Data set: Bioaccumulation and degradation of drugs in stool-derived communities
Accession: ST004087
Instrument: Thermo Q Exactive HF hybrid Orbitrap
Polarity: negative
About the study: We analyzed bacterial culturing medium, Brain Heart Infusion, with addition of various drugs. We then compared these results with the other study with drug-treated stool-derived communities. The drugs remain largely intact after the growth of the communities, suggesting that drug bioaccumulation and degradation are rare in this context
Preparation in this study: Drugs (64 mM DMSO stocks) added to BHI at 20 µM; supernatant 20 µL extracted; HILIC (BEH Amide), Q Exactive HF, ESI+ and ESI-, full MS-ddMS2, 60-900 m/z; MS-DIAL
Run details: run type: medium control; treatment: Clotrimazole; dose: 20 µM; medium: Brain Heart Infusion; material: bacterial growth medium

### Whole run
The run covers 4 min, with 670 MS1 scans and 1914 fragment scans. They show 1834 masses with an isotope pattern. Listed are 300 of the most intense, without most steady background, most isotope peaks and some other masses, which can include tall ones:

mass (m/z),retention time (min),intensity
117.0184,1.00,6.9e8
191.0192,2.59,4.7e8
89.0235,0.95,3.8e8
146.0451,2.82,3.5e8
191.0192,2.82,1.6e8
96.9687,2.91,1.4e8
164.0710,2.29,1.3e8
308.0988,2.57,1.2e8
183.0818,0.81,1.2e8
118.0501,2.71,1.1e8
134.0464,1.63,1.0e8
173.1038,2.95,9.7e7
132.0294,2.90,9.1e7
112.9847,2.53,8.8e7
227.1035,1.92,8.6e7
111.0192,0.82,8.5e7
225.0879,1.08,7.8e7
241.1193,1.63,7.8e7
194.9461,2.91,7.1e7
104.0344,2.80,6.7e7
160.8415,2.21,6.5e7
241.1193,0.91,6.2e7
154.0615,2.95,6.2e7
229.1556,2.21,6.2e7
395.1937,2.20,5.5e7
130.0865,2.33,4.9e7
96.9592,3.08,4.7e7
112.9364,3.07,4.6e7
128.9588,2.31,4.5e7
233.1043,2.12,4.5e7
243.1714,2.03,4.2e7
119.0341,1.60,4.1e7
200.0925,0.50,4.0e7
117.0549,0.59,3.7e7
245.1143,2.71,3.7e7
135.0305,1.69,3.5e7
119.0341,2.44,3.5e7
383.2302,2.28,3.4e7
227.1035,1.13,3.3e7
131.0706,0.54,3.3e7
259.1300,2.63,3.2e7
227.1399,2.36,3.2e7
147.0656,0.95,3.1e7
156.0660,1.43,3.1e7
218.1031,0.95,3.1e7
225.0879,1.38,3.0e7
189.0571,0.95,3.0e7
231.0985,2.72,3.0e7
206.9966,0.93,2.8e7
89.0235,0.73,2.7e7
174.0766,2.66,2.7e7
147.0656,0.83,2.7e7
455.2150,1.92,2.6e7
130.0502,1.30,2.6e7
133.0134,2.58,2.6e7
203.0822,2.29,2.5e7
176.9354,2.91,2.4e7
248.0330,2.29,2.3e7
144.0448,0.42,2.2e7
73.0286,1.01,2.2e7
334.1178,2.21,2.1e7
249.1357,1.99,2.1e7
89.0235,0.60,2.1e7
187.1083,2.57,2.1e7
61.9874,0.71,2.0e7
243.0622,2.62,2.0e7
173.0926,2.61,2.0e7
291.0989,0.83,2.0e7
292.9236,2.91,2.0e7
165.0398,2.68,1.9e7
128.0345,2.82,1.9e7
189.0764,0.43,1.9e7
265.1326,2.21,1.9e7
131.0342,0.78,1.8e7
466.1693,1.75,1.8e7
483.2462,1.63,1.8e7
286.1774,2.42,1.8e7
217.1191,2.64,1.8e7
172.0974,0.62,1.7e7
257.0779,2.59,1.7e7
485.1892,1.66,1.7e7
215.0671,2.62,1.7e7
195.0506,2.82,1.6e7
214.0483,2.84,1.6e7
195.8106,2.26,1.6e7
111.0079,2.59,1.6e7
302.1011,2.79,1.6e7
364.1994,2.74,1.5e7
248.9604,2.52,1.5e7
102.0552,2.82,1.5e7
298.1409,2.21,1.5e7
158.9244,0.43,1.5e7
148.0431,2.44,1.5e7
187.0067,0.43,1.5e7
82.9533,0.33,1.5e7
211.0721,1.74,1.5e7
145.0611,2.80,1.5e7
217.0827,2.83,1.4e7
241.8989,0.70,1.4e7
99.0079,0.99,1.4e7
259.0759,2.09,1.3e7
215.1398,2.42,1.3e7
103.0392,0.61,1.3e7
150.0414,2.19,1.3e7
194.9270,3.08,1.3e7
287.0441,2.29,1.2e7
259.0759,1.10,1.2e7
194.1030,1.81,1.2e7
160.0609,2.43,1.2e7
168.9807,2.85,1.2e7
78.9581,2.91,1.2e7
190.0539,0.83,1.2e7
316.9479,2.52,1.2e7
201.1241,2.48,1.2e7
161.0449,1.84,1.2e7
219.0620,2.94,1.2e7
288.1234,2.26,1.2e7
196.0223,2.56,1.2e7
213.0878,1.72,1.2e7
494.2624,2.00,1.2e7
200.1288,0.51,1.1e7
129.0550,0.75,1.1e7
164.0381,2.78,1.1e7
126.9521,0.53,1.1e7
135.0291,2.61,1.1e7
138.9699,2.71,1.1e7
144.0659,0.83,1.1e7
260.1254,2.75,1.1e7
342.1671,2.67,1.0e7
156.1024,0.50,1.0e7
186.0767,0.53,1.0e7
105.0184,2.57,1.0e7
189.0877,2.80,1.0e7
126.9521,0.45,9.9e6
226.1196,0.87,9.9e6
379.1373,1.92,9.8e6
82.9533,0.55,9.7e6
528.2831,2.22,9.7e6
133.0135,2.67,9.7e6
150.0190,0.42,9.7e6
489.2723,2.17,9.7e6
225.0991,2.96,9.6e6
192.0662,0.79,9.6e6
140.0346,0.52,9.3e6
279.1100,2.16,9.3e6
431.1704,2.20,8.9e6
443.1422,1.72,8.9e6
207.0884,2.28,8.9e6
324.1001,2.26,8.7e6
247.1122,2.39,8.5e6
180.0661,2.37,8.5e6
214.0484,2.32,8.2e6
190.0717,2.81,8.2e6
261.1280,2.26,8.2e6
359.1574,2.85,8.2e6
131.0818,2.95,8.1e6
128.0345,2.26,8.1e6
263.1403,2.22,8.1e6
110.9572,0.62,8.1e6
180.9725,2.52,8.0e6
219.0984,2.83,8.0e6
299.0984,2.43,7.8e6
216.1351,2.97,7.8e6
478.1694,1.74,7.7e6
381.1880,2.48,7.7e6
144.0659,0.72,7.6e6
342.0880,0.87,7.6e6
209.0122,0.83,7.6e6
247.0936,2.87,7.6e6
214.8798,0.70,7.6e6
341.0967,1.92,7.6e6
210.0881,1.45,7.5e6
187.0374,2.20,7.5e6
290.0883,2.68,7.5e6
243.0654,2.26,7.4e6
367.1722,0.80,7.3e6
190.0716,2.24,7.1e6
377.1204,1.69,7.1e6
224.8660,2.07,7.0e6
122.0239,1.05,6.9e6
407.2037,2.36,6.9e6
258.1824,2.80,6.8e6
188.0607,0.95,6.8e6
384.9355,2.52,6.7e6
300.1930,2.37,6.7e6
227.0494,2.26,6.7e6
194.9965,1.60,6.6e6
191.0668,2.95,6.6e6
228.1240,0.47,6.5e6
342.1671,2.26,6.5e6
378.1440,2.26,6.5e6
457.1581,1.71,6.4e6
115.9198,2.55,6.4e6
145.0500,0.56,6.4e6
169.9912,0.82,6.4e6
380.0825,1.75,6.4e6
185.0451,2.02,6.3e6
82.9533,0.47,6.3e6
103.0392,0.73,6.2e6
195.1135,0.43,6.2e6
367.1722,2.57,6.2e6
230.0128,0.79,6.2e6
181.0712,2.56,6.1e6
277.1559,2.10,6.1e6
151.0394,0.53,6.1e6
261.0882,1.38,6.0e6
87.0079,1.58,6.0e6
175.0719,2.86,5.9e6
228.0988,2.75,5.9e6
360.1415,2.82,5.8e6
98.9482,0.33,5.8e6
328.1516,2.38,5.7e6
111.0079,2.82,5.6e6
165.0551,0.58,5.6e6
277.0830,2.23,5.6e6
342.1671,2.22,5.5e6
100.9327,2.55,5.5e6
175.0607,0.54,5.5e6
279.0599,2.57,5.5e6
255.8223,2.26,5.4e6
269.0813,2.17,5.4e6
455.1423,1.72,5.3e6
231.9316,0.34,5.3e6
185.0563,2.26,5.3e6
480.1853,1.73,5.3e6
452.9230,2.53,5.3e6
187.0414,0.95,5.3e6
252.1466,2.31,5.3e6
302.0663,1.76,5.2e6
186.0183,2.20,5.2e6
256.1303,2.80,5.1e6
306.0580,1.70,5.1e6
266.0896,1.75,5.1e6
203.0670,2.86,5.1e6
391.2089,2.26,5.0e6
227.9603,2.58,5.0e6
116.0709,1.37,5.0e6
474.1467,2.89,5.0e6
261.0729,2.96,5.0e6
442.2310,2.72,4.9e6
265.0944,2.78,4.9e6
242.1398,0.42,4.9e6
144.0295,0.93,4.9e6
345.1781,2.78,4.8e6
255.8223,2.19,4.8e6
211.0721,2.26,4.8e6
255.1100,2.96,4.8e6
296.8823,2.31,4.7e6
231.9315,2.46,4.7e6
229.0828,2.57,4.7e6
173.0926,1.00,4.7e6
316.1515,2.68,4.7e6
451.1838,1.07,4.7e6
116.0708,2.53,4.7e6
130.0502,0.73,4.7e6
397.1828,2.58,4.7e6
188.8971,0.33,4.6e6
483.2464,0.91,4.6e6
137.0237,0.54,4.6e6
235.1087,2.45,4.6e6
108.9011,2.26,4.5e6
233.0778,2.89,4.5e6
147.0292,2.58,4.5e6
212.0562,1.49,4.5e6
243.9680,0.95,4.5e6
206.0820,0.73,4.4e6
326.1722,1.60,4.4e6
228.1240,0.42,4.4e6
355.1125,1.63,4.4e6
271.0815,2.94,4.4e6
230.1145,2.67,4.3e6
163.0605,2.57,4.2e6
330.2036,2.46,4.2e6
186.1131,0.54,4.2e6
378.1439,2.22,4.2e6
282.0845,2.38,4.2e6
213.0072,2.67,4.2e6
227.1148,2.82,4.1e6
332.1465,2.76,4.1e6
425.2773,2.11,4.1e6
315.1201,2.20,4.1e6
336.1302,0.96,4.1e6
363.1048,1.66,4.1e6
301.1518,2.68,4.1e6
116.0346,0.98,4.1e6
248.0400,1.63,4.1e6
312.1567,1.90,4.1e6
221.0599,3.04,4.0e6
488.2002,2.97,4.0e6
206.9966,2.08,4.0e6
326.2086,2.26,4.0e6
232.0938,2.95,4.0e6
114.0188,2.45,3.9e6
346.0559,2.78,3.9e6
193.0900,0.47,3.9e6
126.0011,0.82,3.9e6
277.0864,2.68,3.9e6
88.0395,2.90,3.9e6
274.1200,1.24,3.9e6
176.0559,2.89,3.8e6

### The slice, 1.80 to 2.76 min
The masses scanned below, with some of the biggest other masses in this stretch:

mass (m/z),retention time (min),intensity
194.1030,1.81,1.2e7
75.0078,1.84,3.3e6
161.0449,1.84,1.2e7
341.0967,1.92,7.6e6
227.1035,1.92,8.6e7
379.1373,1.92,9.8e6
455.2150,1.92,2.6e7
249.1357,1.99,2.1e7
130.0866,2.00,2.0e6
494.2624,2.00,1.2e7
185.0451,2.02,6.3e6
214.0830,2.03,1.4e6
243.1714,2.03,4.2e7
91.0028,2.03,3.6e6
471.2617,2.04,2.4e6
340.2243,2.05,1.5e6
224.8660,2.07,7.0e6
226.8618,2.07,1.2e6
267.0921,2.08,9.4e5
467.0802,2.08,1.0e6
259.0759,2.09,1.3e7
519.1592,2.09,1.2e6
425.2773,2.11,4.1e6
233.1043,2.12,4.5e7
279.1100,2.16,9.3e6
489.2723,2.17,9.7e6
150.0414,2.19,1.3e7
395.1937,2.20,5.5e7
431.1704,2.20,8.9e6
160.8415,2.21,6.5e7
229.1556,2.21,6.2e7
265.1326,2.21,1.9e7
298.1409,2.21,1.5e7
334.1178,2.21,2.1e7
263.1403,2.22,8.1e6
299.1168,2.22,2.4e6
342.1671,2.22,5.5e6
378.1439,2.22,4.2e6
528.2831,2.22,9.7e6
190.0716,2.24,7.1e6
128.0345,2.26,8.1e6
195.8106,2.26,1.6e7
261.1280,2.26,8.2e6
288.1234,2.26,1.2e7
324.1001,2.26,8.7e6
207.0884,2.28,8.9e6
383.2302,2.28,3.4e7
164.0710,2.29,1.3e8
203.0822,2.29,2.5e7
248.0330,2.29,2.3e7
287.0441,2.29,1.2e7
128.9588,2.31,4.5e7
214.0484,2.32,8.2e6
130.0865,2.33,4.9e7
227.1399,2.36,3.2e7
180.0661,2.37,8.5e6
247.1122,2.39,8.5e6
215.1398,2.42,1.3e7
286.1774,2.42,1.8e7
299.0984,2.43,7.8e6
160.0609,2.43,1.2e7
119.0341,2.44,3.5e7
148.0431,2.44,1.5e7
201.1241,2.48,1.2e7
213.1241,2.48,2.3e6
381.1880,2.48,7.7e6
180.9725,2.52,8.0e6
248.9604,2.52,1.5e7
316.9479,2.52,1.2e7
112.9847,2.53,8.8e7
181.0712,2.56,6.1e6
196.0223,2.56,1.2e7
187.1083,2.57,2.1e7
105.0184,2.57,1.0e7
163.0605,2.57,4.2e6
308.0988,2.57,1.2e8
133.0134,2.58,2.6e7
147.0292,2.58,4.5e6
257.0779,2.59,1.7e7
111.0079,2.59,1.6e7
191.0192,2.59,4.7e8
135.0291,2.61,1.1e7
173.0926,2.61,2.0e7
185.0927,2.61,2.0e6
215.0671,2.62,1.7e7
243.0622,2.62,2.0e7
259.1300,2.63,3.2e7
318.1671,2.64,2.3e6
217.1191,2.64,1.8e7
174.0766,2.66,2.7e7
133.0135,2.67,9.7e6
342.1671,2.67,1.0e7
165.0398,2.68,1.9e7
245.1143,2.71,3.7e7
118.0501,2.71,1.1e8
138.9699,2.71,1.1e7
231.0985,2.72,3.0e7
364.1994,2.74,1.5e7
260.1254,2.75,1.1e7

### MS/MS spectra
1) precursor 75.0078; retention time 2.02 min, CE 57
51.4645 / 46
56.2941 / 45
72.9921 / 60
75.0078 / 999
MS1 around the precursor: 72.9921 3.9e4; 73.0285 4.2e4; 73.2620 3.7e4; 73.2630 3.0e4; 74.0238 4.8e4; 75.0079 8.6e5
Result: Composition C2H3O3-; not identified further. A better scan would help confirm this.

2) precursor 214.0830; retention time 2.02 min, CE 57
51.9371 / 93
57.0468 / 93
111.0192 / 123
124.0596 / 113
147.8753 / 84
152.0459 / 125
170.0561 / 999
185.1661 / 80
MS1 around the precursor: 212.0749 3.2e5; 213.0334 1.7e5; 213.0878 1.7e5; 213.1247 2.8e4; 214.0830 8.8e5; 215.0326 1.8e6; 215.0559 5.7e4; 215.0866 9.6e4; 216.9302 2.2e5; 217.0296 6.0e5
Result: Ion C8H12N3O4-, likely [M-H]- of C8H13N3O4; structure open.
Peaks:
- 170.0561 C6H8N3O3-
- 152.0459 C6H6N3O2-
- 111.0192 C4H3N2O2-
- 57.0468 C2H5N2-

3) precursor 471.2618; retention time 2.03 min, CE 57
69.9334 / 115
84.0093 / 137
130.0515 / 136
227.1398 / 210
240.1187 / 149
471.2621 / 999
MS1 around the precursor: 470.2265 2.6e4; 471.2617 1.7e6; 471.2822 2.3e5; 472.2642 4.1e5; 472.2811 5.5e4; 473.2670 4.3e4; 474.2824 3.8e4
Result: Best ion formula, uncertain: C25H35N4O5-. This ion alone may not settle the call.
Peaks:
- 471.2621 C25H35N4O5- (precursor)
- 227.1398 C11H19N2O3-
- 130.0515 C5H8NO3-
- 84.0093 C3H2NO2-

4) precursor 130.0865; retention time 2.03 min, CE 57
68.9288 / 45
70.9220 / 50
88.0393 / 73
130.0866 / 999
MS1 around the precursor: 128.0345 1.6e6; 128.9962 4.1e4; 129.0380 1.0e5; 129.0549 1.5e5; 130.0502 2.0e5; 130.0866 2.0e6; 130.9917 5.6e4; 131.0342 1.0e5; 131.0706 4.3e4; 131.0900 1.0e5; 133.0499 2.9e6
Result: Best ion formula, uncertain: C6H12NO2-. May be an in-source fragment.

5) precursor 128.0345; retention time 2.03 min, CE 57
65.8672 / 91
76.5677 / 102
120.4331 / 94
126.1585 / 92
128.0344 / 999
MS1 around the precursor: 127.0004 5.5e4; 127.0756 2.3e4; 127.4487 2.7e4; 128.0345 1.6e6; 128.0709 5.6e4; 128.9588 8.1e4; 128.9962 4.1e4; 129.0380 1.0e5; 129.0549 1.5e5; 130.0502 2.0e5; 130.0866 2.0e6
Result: Composition C5H6NO3-; not identified further. A better scan would help confirm this.

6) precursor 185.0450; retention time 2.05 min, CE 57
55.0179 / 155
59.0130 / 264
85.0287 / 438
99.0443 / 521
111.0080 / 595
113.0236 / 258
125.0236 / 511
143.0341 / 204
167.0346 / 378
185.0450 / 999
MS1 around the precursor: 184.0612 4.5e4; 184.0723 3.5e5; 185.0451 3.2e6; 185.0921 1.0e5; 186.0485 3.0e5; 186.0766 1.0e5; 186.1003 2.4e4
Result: Best ion formula, uncertain: C8H9O5-. This spectrum alone may not be enough to confirm it.
Peaks:
- 185.0450 C8H9O5- (precursor)
- 167.0346 C8H7O4-
- 143.0341 C6H7O4-
- 125.0236 C6H5O3-
- 113.0236 C5H5O3-
- 111.0080 C5H3O3-
- 99.0443 C5H7O2-
- 85.0287 C4H5O2-
- 59.0130 C2H3O2-
- 55.0179 C3H3O-

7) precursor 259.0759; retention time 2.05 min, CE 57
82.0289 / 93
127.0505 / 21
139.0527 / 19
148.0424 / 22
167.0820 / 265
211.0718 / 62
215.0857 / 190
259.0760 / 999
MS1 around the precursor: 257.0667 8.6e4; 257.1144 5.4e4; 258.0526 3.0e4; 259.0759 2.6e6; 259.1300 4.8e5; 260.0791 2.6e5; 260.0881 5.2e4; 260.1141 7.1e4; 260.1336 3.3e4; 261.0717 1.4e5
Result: [M-H]- of C10H16N2O4S; probably PyroGlu-Met, CSCCC(NC(=O)C1CCC(=O)N1)C(=O)O or a near isomer. Likely class: Carboxylic acids and derivatives.
Peaks:
- 259.0760 C10H15N2O4S- (precursor)
- 215.0857 C9H15N2O2S-
- 211.0718 C9H11N2O4-
- 167.0820 C8H11N2O2-
- 148.0424 C5H10NO2S-
- 139.0527 C3H11N2O2S-
- 127.0505 C5H7N2O2-
- 82.0289 C4H4NO-

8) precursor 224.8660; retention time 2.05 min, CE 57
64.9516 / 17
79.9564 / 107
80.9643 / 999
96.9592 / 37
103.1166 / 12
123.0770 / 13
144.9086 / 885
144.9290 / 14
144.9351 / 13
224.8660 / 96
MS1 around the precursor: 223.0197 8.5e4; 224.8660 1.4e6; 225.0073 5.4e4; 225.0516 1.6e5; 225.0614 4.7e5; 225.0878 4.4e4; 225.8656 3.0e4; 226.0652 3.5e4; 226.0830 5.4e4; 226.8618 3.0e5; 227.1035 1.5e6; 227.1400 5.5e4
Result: Reads as inorganic or metal-containing ion.

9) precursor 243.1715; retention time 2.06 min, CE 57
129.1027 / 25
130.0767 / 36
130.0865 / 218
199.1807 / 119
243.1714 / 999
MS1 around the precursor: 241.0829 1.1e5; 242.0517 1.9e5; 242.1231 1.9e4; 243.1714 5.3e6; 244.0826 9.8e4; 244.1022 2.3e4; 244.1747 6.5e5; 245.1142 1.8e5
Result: Ion C12H23N2O3-, likely [M-H]- of C12H24N2O3; structure open. Likely class: Carboxylic acids and derivatives.
Peaks:
- 243.1714 C12H23N2O3- (precursor)
- 199.1807 C11H23N2O-
- 130.0865 C6H12NO2-
- 129.1027 C6H13N2O-

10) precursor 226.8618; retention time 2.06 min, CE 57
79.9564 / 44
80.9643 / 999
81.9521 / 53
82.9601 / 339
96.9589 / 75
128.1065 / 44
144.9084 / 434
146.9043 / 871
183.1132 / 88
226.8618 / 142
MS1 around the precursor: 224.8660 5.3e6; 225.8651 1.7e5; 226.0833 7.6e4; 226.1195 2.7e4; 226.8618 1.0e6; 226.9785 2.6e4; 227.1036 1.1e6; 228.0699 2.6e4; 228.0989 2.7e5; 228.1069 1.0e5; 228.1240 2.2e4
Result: Reads as inorganic or metal-containing ion. The spectrum may be mixed.

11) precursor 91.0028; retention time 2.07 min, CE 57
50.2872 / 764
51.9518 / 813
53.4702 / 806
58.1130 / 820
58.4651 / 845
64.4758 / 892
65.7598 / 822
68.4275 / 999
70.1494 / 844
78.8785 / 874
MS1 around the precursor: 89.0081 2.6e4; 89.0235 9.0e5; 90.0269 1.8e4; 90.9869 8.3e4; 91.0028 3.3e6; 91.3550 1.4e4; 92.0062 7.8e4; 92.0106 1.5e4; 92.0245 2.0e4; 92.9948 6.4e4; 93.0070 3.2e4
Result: Reads as inorganic or metal-containing ion.

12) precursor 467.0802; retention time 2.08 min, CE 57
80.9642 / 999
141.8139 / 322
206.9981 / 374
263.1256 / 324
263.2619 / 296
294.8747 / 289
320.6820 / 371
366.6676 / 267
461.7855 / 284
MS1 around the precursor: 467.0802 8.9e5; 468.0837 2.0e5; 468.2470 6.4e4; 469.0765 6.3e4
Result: Reads as inorganic or metal-containing ion.

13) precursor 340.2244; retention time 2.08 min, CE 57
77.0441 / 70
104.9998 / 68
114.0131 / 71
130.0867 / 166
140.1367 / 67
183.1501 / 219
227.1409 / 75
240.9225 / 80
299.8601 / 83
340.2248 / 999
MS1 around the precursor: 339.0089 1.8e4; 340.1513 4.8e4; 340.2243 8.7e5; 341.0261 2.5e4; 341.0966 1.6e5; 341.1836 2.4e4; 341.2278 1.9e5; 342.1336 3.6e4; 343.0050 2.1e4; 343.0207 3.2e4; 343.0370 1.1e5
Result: [M-H]- of C17H31N3O4; a weak lead is diprotin A, CCC(C)C(N)C(=O)N1CCCC1C(=O)NC(C(=O)O)C(C)CC or something close to it.
Ranked candidates for C17H31N3O4 [M-H]-:
- diprotin A, CCC(C)C(N)C(=O)N1CCCC1C(=O)NC(C(=O)O)C(C)CC, p=0.48
- CCC(C)C(NC(=O)C1CCCN1C(=O)CNC(C)(C)C)C(=O)O, p=0.04
- Leu-Pro-Ile, CCC(C)C(NC(=O)C1CCCN1C(=O)C(N)CC(C)C)C(=O)O, p=0.04
- something else, p=0.44
Peaks:
- 340.2248 C17H30N3O4- (precursor)
- 183.1501 C10H19N2O-
- 130.0867 C6H12NO2-

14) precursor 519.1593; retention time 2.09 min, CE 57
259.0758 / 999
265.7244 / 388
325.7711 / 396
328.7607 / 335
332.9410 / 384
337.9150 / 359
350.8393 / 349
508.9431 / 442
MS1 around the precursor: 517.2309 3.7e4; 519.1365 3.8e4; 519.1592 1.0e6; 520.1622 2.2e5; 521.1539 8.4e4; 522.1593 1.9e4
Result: Appears at about the same time as scan 7, and together they fit one molecule, C10H16N2O4S, as [M-H]- there and [2M-H]- here. So this ion is probably C20H31N4O8S2-.

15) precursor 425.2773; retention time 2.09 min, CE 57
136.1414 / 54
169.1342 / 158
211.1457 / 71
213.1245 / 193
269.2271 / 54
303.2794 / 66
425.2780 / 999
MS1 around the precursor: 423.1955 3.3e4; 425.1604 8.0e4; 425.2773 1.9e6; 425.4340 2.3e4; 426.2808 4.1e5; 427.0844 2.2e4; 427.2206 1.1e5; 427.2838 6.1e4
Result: Best ion formula, uncertain: C21H37N4O5-. Likely class: Polypeptides.
Peaks:
- 425.2780 C21H37N4O5- (precursor)
- 303.2794 C20H35N2-
- 213.1245 C10H17N2O3-
- 169.1342 C9H17N2O-

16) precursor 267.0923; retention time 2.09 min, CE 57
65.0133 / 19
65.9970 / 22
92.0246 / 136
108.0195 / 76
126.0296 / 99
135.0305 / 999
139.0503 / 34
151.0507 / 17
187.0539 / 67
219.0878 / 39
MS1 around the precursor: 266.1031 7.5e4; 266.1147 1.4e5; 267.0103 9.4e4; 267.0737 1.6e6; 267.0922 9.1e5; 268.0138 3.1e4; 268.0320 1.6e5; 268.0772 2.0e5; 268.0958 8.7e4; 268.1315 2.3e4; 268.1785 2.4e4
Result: Best ion formula, uncertain: C11H15N4O2S-. The spectrum may be mixed.
Ranked candidates for C11H16N4O2S [M-H]-:
- CSCCC1NC(=O)C(Cc2cnc[nH]2)NC1=O (in silico), p=0.14
- something else, p=0.86
Peaks:
- 187.0539 C7H11N2O2S-
- 135.0305 C5H3N4O-
- 126.0296 C4H4N3O2-
- 108.0195 C4H2N3O-
- 92.0246 C4H2N3-

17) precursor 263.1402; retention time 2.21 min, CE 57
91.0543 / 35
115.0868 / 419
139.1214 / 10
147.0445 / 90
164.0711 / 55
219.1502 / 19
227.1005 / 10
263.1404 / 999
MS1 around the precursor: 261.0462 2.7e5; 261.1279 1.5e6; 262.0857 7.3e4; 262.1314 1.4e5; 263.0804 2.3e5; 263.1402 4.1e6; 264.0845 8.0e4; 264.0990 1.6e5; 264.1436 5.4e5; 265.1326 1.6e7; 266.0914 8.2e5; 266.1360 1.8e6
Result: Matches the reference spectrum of Valylphenylalanine. Formula C14H20N2O3, ion [M-H]-, structure CC(C)C(N)C(=O)NC(Cc1ccccc1)C(=O)O. Belongs to Organic acids and derivatives / Carboxylic acids and derivatives.
Peaks:
- 263.1404 C14H19N2O3- (precursor)
- 219.1502 C13H19N2O-
- 164.0711 C9H10NO2- from *NC(Cc1ccccc1)C(=O)O
- 147.0445 C9H7O2- from *C(Cc1ccccc1)C(=O)O
- 115.0868 C5H11N2O- from *NC(=O)C(N)C(C)C
- 91.0543 C7H7- from *Cc1ccccc1

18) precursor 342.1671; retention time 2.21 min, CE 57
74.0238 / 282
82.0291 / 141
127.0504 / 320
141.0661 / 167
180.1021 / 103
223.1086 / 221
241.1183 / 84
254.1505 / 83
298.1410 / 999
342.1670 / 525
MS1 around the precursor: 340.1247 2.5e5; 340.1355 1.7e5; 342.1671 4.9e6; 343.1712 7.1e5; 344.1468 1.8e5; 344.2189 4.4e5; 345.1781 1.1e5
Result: Ion C15H24N3O6-, likely [M-H]- of C15H25N3O6; structure open.
Ranked candidates for C15H25N3O6 [M-H]-:
- CC(C)CC(NC(=O)C1CCC(=O)N1)C(=O)NC(C(=O)O)C(C)O (in silico), p=0.06
- CCC(C)C(NC(=O)C1CCC(=O)N1)C(=O)NC(C(=O)O)C(C)O (in silico), p=0.05
- something else, p=0.89
Peaks:
- 342.1670 C15H24N3O6- (precursor)
- 298.1410 C13H20N3O5-
- 241.1183 C11H17N2O4-
- 223.1086 C11H15N2O3-
- 180.1021 C10H14NO2-
- 141.0661 C6H9N2O2-
- 127.0504 C5H7N2O2-
- 82.0291 C4H4NO-
- 74.0238 C2H4NO2-

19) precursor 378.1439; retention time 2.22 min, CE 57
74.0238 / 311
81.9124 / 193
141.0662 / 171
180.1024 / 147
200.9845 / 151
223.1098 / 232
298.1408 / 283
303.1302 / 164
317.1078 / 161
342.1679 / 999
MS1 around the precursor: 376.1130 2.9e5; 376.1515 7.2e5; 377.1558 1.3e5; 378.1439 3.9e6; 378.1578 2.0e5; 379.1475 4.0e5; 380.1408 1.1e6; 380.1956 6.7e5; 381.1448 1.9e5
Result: Elutes with scan 18, and together they fit one molecule, C15H25N3O6, as [M-H]- there and [M+Cl]- here. So this ion is probably C15H25ClN3O6-.
Peaks:
- 342.1679 C15H24N3O6-
- 223.1098 C10H20ClO3-
- 180.1024 C10H14NO2-
- 141.0662 C6H9N2O2-
- 74.0238 C2H4NO2-

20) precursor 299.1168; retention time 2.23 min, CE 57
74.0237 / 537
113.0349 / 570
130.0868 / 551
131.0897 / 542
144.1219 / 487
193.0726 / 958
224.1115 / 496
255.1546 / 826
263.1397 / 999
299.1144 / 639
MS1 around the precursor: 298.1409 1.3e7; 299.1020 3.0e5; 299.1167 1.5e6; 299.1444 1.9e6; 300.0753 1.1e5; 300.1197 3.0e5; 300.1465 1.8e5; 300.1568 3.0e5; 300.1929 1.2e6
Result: Appears at about the same time as scan 17, and the two masses fit one molecule, C14H20N2O3, as [M-H]- there and [M+Cl]- here. [M+Cl]- of C14H20N2O3: Valylphenylalanine, CC(C)C(N)C(=O)NC(Cc1ccccc1)C(=O)O, or an isomer much like it. Likely class: Carboxylic acids and derivatives. This ion alone may not settle the call.
Peaks:
- 299.1144 C14H20ClN2O3- (precursor)
- 263.1397 C14H19N2O3-
- 193.0726 C7H14ClN2O2-
- 130.0868 C6H12NO2-
- 113.0349 C4H5N2O2-
- 74.0237 C2H4NO2-

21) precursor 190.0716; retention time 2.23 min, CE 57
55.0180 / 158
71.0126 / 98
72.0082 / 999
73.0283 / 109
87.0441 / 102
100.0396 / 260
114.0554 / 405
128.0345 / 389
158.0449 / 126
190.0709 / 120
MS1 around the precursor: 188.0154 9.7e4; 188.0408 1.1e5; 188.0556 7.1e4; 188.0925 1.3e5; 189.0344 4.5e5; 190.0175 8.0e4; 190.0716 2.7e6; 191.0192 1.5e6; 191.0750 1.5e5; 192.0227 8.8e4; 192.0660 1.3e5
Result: Ion C7H12NO5-, likely [M-H]- of C7H13NO5; structure open. Likely class: Carboxylic acids and derivatives.
Ranked candidates for C7H13NO5 [M-H]-:
- COC(=O)C(C)NC(CO)C(=O)O (in silico), p=0.07
- COC(=O)C(CO)NC(C)C(=O)O (in silico), p=0.03
- something else, p=0.90
Peaks:
- 190.0709 C7H12NO5- (precursor)
- 158.0449 C6H8NO4-
- 128.0345 C5H6NO3-
- 114.0554 C5H8NO2-
- 100.0396 C4H6NO2-
- 87.0441 C4H7O2-
- 73.0283 C3H5O2-
- 72.0082 C2H2NO2-
- 71.0126 C3H3O2-
- 55.0180 C3H3O-

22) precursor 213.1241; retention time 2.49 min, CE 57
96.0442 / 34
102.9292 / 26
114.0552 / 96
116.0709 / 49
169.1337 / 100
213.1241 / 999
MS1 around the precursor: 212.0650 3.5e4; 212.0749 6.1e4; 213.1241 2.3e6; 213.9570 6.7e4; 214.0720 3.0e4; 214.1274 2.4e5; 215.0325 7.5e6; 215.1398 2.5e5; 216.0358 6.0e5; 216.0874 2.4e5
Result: Ion C10H17N2O3-, likely [M-H]- of C10H18N2O3; structure open. Likely class: Carboxylic acids and derivatives.
Ranked candidates for C10H18N2O3 [M-H]-:
- Valylproline, CC(C)C(N)C(=O)N1CCCC1C(=O)O, p=0.13
- H-Pro-Val-OH, CC(C)C(NC(=O)C1CCCN1)C(=O)O, p=0.08
- something else, p=0.79
Peaks:
- 213.1241 C10H17N2O3- (precursor)
- 169.1337 C9H17N2O-
- 116.0709 C5H10NO2-
- 114.0552 C5H8NO2-
- 96.0442 C5H6NO-

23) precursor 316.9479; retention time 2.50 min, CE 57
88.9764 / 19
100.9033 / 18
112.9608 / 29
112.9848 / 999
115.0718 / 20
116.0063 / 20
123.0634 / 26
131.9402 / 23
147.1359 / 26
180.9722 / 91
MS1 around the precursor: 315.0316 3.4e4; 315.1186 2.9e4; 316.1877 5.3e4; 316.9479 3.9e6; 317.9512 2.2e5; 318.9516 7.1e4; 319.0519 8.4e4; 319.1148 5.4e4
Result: Reads as salt cluster ion (C5HO6F6Na2-).

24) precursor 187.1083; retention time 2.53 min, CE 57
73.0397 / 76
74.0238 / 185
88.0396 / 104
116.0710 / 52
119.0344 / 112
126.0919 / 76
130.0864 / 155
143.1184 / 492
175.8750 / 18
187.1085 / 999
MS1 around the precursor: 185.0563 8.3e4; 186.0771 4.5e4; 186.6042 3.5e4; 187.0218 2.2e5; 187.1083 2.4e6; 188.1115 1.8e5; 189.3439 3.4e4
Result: Ion C8H15N2O3-, likely [M-H]- of C8H16N2O3; structure open. Likely class: Carboxylic acids and derivatives.
Ranked candidates for C8H16N2O3 [M-H]-:
- Gly-Leu, CC(C)CC(NC(=O)CN)C(=O)O, p=0.45
- Ala-Val, CC(N)C(=O)NC(C(=O)O)C(C)C, p=0.09
- Gly-Ile, CCC(C)C(NC(=O)CN)C(=O)O, p=0.06
- something else, p=0.40
Peaks:
- 187.1085 C8H15N2O3- (precursor)
- 143.1184 C7H15N2O-
- 130.0864 C6H12NO2-
- 126.0919 C7H12NO-
- 116.0710 C5H10NO2-
- 88.0396 C3H6NO2-
- 74.0238 C2H4NO2-
- 73.0397 C2H5N2O-

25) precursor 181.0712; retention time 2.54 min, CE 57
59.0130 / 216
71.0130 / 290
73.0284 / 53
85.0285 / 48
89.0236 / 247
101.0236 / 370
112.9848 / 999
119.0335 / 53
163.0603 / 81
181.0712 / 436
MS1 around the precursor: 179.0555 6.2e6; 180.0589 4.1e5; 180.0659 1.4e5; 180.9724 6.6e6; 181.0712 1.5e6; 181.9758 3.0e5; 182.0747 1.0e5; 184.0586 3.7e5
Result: [M-H]- of C6H14O6; probably Mannitol, OCC(O)C(O)C(O)C(O)CO or a near isomer. Likely class: Organooxygen compounds. The spectrum may be mixed.
Peaks:
- 181.0712 C6H13O6- (precursor)
- 163.0603 C6H11O5-
- 119.0335 C4H7O4-
- 101.0236 C4H5O3-
- 89.0236 C3H5O3-
- 85.0285 C4H5O2-
- 73.0284 C3H5O2-
- 71.0130 C3H3O2-
- 59.0130 C2H3O2-

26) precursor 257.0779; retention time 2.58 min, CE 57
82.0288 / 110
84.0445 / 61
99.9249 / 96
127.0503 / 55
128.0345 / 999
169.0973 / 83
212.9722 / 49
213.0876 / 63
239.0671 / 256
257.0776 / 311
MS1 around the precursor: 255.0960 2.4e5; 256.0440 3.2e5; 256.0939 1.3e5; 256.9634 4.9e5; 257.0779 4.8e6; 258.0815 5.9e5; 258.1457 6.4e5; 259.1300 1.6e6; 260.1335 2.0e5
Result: Composition C10H13N2O6-; not identified further. Likely class: Carboxylic acids and derivatives.
Peaks:
- 257.0776 C10H13N2O6- (precursor)
- 239.0671 C10H11N2O5-
- 213.0876 C9H13N2O4-
- 169.0973 C8H13N2O2-
- 128.0345 C5H6NO3-
- 127.0503 C5H7N2O2-
- 84.0445 C4H6NO-
- 82.0288 C4H4NO-

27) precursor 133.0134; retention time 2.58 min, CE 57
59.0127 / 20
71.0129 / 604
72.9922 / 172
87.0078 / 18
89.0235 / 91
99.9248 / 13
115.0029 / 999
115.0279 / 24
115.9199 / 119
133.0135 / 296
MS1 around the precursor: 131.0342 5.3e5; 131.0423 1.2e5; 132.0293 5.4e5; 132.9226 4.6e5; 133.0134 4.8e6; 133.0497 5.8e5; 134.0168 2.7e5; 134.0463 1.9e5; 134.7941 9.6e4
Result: Putatively Malic acid (C4H6O5, [M-H]-): O=C(O)CC(O)C(=O)O. Class: Hydroxy acids and derivatives.
Peaks:
- 133.0135 C4H5O5- (precursor)
- 115.0029 C4H3O4-
- 89.0235 C3H5O3-
- 87.0078 C3H3O3-
- 72.9922 C2HO3-
- 71.0129 C3H3O2-

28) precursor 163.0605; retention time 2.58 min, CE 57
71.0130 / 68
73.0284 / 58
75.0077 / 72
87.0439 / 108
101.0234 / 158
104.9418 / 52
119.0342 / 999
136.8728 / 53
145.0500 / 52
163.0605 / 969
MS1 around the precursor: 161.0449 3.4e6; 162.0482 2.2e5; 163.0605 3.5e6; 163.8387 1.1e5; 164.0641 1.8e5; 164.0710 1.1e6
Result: Elutes with scan 25, and the two masses fit one molecule, C6H14O6, as [M-H]- there and [M-H-H2O]- here. That would make the ion C6H11O5-.
Peaks:
- 163.0605 C6H11O5- (precursor)
- 145.0500 C6H9O4-
- 119.0342 C4H7O4-
- 101.0234 C4H5O3-
- 87.0439 C4H7O2-
- 75.0077 C2H3O3-
- 73.0284 C3H5O2-
- 71.0130 C3H3O2-

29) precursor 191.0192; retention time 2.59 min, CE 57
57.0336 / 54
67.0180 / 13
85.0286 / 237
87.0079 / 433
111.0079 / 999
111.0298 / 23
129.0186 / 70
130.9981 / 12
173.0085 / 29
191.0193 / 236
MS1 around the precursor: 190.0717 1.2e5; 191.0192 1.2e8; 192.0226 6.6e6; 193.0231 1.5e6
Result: Putatively Citric acid (C6H8O7, [M-H]-): OC(CC(=O)O)(CC(=O)O)C(=O)O. Belongs to Carboxylic acids and derivatives.
Peaks:
- 191.0193 C6H7O7- (precursor)
- 173.0085 C6H5O6-
- 130.9981 C4H3O5- from *C(O)(CC(=O)O)C(=O)O
- 129.0186 C5H5O4-
- 111.0079 C5H3O3-
- 87.0079 C3H3O3-
- 85.0286 C4H5O2-
- 57.0336 C3H5O-

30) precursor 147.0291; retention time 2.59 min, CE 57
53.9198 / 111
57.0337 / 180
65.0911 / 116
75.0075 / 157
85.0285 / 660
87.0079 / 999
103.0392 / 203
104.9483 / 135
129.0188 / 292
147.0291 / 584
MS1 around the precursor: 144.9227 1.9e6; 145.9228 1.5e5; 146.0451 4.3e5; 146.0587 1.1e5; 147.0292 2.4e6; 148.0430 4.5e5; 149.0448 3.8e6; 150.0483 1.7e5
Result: Composition C5H7O5-; not identified further.
Peaks:
- 147.0291 C5H7O5- (precursor)
- 129.0188 C5H5O4-
- 103.0392 C4H7O3-
- 87.0079 C3H3O3-
- 85.0285 C4H5O2-
- 75.0075 C2H3O3-
- 57.0337 C3H5O-

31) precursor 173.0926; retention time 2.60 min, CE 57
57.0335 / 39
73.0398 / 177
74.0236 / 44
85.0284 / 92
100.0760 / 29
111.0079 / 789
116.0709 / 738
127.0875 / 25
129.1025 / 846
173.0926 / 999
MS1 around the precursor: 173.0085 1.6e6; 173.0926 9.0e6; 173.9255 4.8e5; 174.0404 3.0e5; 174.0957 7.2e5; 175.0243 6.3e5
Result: Composition C7H13N2O3-; not identified further. Likely class: Carboxylic acids and derivatives.
Peaks:
- 173.0926 C7H13N2O3- (precursor)
- 129.1025 C6H13N2O-
- 116.0709 C5H10NO2-
- 85.0284 C4H5O2-
- 74.0236 C2H4NO2-
- 73.0398 C2H5N2O-
- 57.0335 C3H5O-

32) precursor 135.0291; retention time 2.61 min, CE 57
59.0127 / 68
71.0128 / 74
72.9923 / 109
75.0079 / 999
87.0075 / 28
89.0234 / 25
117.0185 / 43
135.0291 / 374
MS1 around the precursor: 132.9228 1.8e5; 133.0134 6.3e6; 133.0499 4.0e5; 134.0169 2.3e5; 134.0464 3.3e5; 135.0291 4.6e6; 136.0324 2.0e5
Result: C4H8O5, seen as [M-H]-. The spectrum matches Threonic acid, O=C(O)C(O)C(O)CO (MSI level 2). Compound class: Organic oxygen compounds > Organooxygen compounds.
Peaks:
- 135.0291 C4H7O5- (precursor)
- 117.0185 C4H5O4-
- 89.0234 C3H5O3-
- 87.0075 C3H3O3-
- 75.0079 C2H3O3-
- 72.9923 C2HO3-
- 71.0128 C3H3O2-
- 59.0127 C2H3O2- acetate or sugar cross-ring ion

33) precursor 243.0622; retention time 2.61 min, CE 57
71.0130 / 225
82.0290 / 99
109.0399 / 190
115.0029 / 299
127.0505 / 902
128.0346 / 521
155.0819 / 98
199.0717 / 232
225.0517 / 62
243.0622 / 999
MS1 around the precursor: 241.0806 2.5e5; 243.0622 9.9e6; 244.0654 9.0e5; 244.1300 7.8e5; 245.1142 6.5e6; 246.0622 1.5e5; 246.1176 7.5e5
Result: Composition C9H11N2O6-; not identified further. Likely class: Peptidomimetics.
Peaks:
- 243.0622 C9H11N2O6- (precursor)
- 225.0517 C9H9N2O5-
- 199.0717 C8H11N2O4-
- 155.0819 C7H11N2O2-
- 128.0346 C5H6NO3-
- 127.0505 C5H7N2O2-
- 115.0029 C4H3O4-
- 109.0399 C5H5N2O-
- 82.0290 C4H4NO-
- 71.0130 C3H3O2-

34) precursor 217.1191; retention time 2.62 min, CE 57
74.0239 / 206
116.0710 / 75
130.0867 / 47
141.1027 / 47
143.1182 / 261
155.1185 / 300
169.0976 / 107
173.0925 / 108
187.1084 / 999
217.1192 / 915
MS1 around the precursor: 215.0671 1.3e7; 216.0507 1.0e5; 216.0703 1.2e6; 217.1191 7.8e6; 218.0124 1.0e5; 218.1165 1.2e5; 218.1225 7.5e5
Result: Ion C9H17N2O4-, likely [M-H]- of C9H18N2O4; structure open. Likely class: Carboxylic acids and derivatives.
Ranked candidates for C9H18N2O4 [M-H]-:
- Leu-Ser, CC(C)CC(N)C(=O)NC(CO)C(=O)O, p=0.16
- isoleucylserine, CCC(C)C(N)C(=O)NC(CO)C(=O)O, p=0.11
- something else, p=0.73
Peaks:
- 217.1192 C9H17N2O4- (precursor)
- 187.1084 C8H15N2O3-
- 173.0925 C7H13N2O3-
- 169.0976 C8H13N2O2-
- 155.1185 C8H15N2O-
- 143.1182 C7H15N2O-
- 141.1027 C7H13N2O-
- 130.0867 C6H12NO2-
- 116.0710 C5H10NO2-
- 74.0239 C2H4NO2-

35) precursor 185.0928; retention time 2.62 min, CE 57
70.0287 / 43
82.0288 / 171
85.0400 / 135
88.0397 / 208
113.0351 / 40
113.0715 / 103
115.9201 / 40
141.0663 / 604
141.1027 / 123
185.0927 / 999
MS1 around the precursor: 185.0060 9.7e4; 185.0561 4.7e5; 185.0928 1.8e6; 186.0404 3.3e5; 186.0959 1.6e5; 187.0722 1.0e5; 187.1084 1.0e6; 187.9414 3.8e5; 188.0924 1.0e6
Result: Ion C8H13N2O3-, likely [M-H]- of C8H14N2O3; structure open. Likely class: Carboxylic acids and derivatives.
Ranked candidates for C8H14N2O3 [M-H]-:
- H-pro-ala-oh, CC(NC(=O)C1CCCN1)C(=O)O, p=0.40
- something else, p=0.60
Peaks:
- 185.0927 C8H13N2O3- (precursor)
- 141.1027 C7H13N2O-
- 141.0663 C6H9N2O2-
- 113.0715 C5H9N2O-
- 113.0351 C4H5N2O2-
- 88.0397 C3H6NO2-
- 85.0400 C3H5N2O-
- 82.0288 C4H4NO-
- 70.0287 C3H4NO-

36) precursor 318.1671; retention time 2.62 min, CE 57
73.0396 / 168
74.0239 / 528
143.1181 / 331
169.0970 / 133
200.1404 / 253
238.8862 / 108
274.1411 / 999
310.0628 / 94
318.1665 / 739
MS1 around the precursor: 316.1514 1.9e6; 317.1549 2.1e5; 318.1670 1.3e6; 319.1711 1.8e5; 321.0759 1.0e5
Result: Ion C13H24N3O6-, likely [M-H]- of C13H25N3O6; structure open.
Ranked candidates for C13H25N3O6 [M-H]-:
- Ser-Ile-Thr, CCC(C)C(NC(=O)C(N)CO)C(=O)NC(C(=O)O)C(C)O, p=0.07
- Thr-Ile-Ser, CCC(C)C(NC(=O)C(N)C(C)O)C(=O)NC(CO)C(=O)O, p=0.05
- Ser-Leu-Thr, CC(C)CC(NC(=O)C(N)CO)C(=O)NC(C(=O)O)C(C)O, p=0.04
- Thr-Leu-Ser, CC(C)CC(NC(=O)C(N)C(C)O)C(=O)NC(CO)C(=O)O, p=0.04
- something else, p=0.80
Peaks:
- 318.1665 C13H24N3O6- (precursor)
- 274.1411 C11H20N3O5-
- 169.0970 C8H13N2O2-
- 143.1181 C7H15N2O-
- 74.0239 C2H4NO2-
- 73.0396 C2H5N2O-

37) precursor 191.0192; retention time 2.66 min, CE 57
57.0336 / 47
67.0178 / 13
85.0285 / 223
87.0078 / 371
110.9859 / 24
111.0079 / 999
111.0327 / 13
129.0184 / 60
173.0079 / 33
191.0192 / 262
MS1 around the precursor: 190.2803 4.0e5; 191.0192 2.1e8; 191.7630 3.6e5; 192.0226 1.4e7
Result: C6H8O7, seen as [M-H]-. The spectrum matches Citric acid, O=C(O)CC(O)(CC(=O)O)C(=O)O (MSI level 2). (Carboxylic acids and derivatives).
Peaks:
- 191.0192 C6H7O7- (precursor)
- 173.0079 C6H5O6-
- 129.0184 C5H5O4-
- 111.0079 C5H3O3-
- 87.0078 C3H3O3-
- 85.0285 C4H5O2-
- 57.0336 C3H5O-

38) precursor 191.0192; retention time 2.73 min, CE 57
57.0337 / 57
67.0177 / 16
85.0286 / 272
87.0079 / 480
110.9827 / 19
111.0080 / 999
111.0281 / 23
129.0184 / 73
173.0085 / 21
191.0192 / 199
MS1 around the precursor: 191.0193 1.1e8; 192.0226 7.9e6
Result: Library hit: Citric acid; C6H8O7; [M-H]-; O=C(O)CC(O)(CC(=O)O)C(=O)O. Belongs to Carboxylic acids and derivatives.
Peaks:
- 191.0192 C6H7O7- (precursor)
- 173.0085 C6H5O6-
- 129.0184 C5H5O4-
- 111.0080 C5H3O3-
- 87.0079 C3H3O3-
- 85.0286 C4H5O2-
- 67.0177 C4H3O-
- 57.0337 C3H5O-

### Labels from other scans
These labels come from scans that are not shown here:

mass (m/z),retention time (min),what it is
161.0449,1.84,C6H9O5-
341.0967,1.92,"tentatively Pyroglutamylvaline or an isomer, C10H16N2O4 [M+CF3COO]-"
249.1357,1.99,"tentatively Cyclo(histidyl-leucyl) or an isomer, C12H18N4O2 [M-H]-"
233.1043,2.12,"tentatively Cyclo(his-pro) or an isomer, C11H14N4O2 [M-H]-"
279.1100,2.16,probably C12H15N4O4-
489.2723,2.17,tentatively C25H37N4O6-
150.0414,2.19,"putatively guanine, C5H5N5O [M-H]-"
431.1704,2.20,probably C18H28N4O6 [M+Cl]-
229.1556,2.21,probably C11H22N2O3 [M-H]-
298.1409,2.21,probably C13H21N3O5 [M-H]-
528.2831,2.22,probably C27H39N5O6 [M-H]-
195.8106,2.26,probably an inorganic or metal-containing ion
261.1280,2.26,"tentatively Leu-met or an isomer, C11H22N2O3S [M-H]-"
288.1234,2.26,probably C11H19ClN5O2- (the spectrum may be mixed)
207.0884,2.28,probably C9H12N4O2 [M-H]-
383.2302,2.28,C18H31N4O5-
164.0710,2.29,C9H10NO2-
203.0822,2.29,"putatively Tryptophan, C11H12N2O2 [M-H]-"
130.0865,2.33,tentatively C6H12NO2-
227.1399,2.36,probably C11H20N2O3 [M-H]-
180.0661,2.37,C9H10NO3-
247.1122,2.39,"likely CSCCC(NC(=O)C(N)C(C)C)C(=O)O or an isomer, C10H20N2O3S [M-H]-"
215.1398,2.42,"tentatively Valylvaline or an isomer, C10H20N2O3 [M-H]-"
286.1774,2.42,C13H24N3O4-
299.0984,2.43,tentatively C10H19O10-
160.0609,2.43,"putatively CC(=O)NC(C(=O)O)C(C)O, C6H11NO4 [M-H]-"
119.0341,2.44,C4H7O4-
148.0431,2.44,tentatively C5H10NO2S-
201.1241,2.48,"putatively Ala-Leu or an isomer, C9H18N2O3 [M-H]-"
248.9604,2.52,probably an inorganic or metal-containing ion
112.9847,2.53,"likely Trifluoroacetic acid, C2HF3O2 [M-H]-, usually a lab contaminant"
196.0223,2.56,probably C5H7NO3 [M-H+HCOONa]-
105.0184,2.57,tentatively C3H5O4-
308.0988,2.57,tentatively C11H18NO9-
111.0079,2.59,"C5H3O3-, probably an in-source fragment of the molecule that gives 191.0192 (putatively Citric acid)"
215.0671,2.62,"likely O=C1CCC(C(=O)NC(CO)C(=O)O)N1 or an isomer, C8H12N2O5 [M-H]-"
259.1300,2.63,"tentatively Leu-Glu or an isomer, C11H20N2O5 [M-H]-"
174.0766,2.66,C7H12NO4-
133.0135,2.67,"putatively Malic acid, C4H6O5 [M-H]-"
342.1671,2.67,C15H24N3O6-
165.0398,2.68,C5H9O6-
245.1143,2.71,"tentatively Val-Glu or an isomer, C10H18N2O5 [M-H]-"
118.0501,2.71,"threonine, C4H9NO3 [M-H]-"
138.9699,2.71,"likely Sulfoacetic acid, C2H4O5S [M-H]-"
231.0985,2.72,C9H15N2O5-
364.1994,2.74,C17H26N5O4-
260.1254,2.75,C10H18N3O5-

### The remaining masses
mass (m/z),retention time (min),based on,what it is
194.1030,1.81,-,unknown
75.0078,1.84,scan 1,probably C2H3O3-
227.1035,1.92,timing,probably [M-H]- of the molecule that gives 341.0967 (tentatively Pyroglutamylvaline or an isomer)
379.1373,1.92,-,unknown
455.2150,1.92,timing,probably [2M-H]- of the molecule that gives 341.0967 (tentatively Pyroglutamylvaline or an isomer)
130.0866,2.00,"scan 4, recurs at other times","tentatively C6H12NO2- (perhaps background, or a peak's tail)"
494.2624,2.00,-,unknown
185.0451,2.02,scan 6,tentatively C8H9O5-
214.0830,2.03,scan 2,probably C8H13N3O4 [M-H]-
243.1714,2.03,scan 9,probably C12H24N2O3 [M-H]-
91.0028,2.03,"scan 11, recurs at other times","probably an inorganic or metal-containing ion (perhaps background, or a peak's tail)"
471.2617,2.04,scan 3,tentatively C25H35N4O5-
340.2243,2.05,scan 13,"tentatively diprotin A or an isomer, C17H31N3O4 [M-H]-"
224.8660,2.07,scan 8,probably an inorganic or metal-containing ion
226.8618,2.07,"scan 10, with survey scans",probably an isotope peak of 224.8660
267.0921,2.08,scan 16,tentatively C11H15N4O2S- (the spectrum may be mixed)
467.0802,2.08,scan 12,probably an inorganic or metal-containing ion
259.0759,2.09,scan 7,"likely PyroGlu-Met or an isomer, C10H16N2O4S [M-H]-"
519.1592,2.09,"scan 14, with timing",probably [2M-H]- of the molecule that gives 259.0759 (likely PyroGlu-Met or an isomer)
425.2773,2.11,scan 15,tentatively C21H37N4O5-
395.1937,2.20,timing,probably [M-H]- of the molecule that gives 431.1704 (C18H28N4O6)
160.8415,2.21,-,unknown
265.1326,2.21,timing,probably [M+Cl]- of the molecule that gives 229.1556 (C11H22N2O3)
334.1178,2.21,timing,probably [M+Cl]- of the molecule that gives 298.1409 (C13H21N3O5)
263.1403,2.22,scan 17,"putatively Valylphenylalanine, C14H20N2O3 [M-H]-"
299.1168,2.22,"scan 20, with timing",probably [M+Cl]- of the molecule that gives 263.1403 (putatively Valylphenylalanine)
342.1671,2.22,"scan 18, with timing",probably [M-H]- of the molecule that gives 378.1439 (C15H25N3O6)
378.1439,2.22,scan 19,probably C15H25N3O6 [M+Cl]-
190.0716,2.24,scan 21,probably C7H13NO5 [M-H]-
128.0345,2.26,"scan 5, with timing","C5H6NO3-, probably an in-source fragment of the molecule that gives 190.0716 (C7H13NO5)"
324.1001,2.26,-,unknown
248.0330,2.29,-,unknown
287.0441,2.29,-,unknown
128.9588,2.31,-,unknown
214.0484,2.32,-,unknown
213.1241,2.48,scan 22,probably C10H18N2O3 [M-H]-
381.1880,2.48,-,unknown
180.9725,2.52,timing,"probably [M-H+HCOONa]- of the molecule that gives 112.9847 (likely Trifluoroacetic acid), usually a lab contaminant"
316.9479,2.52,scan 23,probably a salt cluster ion
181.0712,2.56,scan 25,"likely Mannitol or an isomer, C6H14O6 [M-H]- (the spectrum may be mixed)"
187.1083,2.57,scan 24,probably C8H16N2O3 [M-H]-
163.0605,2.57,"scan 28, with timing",probably [M-H-H2O]- of the molecule that gives 181.0712 (likely Mannitol or an isomer)
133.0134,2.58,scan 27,"putatively Malic acid, C4H6O5 [M-H]-"
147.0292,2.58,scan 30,C5H7O5-
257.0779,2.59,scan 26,C10H13N2O6-
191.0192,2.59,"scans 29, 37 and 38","putatively Citric acid, C6H8O7 [M-H]-"
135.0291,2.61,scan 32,"putatively Threonic acid, C4H8O5 [M-H]-"
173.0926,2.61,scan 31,C7H13N2O3-
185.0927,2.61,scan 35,probably C8H14N2O3 [M-H]-
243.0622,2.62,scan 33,C9H11N2O6-
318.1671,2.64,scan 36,probably C13H25N3O6 [M-H]-
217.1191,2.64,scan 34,probably C9H18N2O4 [M-H]-

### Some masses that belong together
- At 1.92 min, 3 masses probably come from one molecule, tentatively Pyroglutamylvaline or an isomer (C10H16N2O4): 341.0967 [M+CF3COO]-, 227.1035 [M-H]- and 455.2150 [2M-H]-.
- At 2.09 min, 2 masses probably come from one molecule, likely PyroGlu-Met or an isomer (C10H16N2O4S): 259.0759 [M-H]- and 519.1592 [2M-H]-.
- At 2.20 min, 2 masses probably come from one molecule, C18H28N4O6: 431.1704 [M+Cl]- and 395.1937 [M-H]-.
- At 2.21 min, 2 masses probably come from one molecule, C11H22N2O3: 229.1556 [M-H]- and 265.1326 [M+Cl]-.
- At 2.21 min, 2 masses probably come from one molecule, C13H21N3O5: 298.1409 [M-H]- and 334.1178 [M+Cl]-.
- At 2.22 min, 2 masses probably come from one molecule, putatively Valylphenylalanine (C14H20N2O3): 263.1403 [M-H]- and 299.1168 [M+Cl]-.
- At 2.22 min, 2 masses probably come from one molecule, C15H25N3O6: 378.1439 [M+Cl]- and 342.1671 [M-H]-.
- At 2.24 min, 2 masses probably come from one molecule, C7H13NO5: 190.0716 [M-H]- and 128.0345 fragment.
- At 2.53 min, 2 masses probably come from one molecule, likely Trifluoroacetic acid (C2HF3O2), usually a lab contaminant: 112.9847 [M-H]- and 180.9725 [M-H+HCOONa]-.
- At 2.56 min, 2 masses probably come from one molecule, likely Mannitol or an isomer (C6H14O6): 181.0712 [M-H]- and 163.0605 [M-H-H2O]-.
- At 2.59 min, 2 masses probably come from one molecule, putatively Citric acid (C6H8O7): 191.0192 [M-H]- and 111.0079 fragment.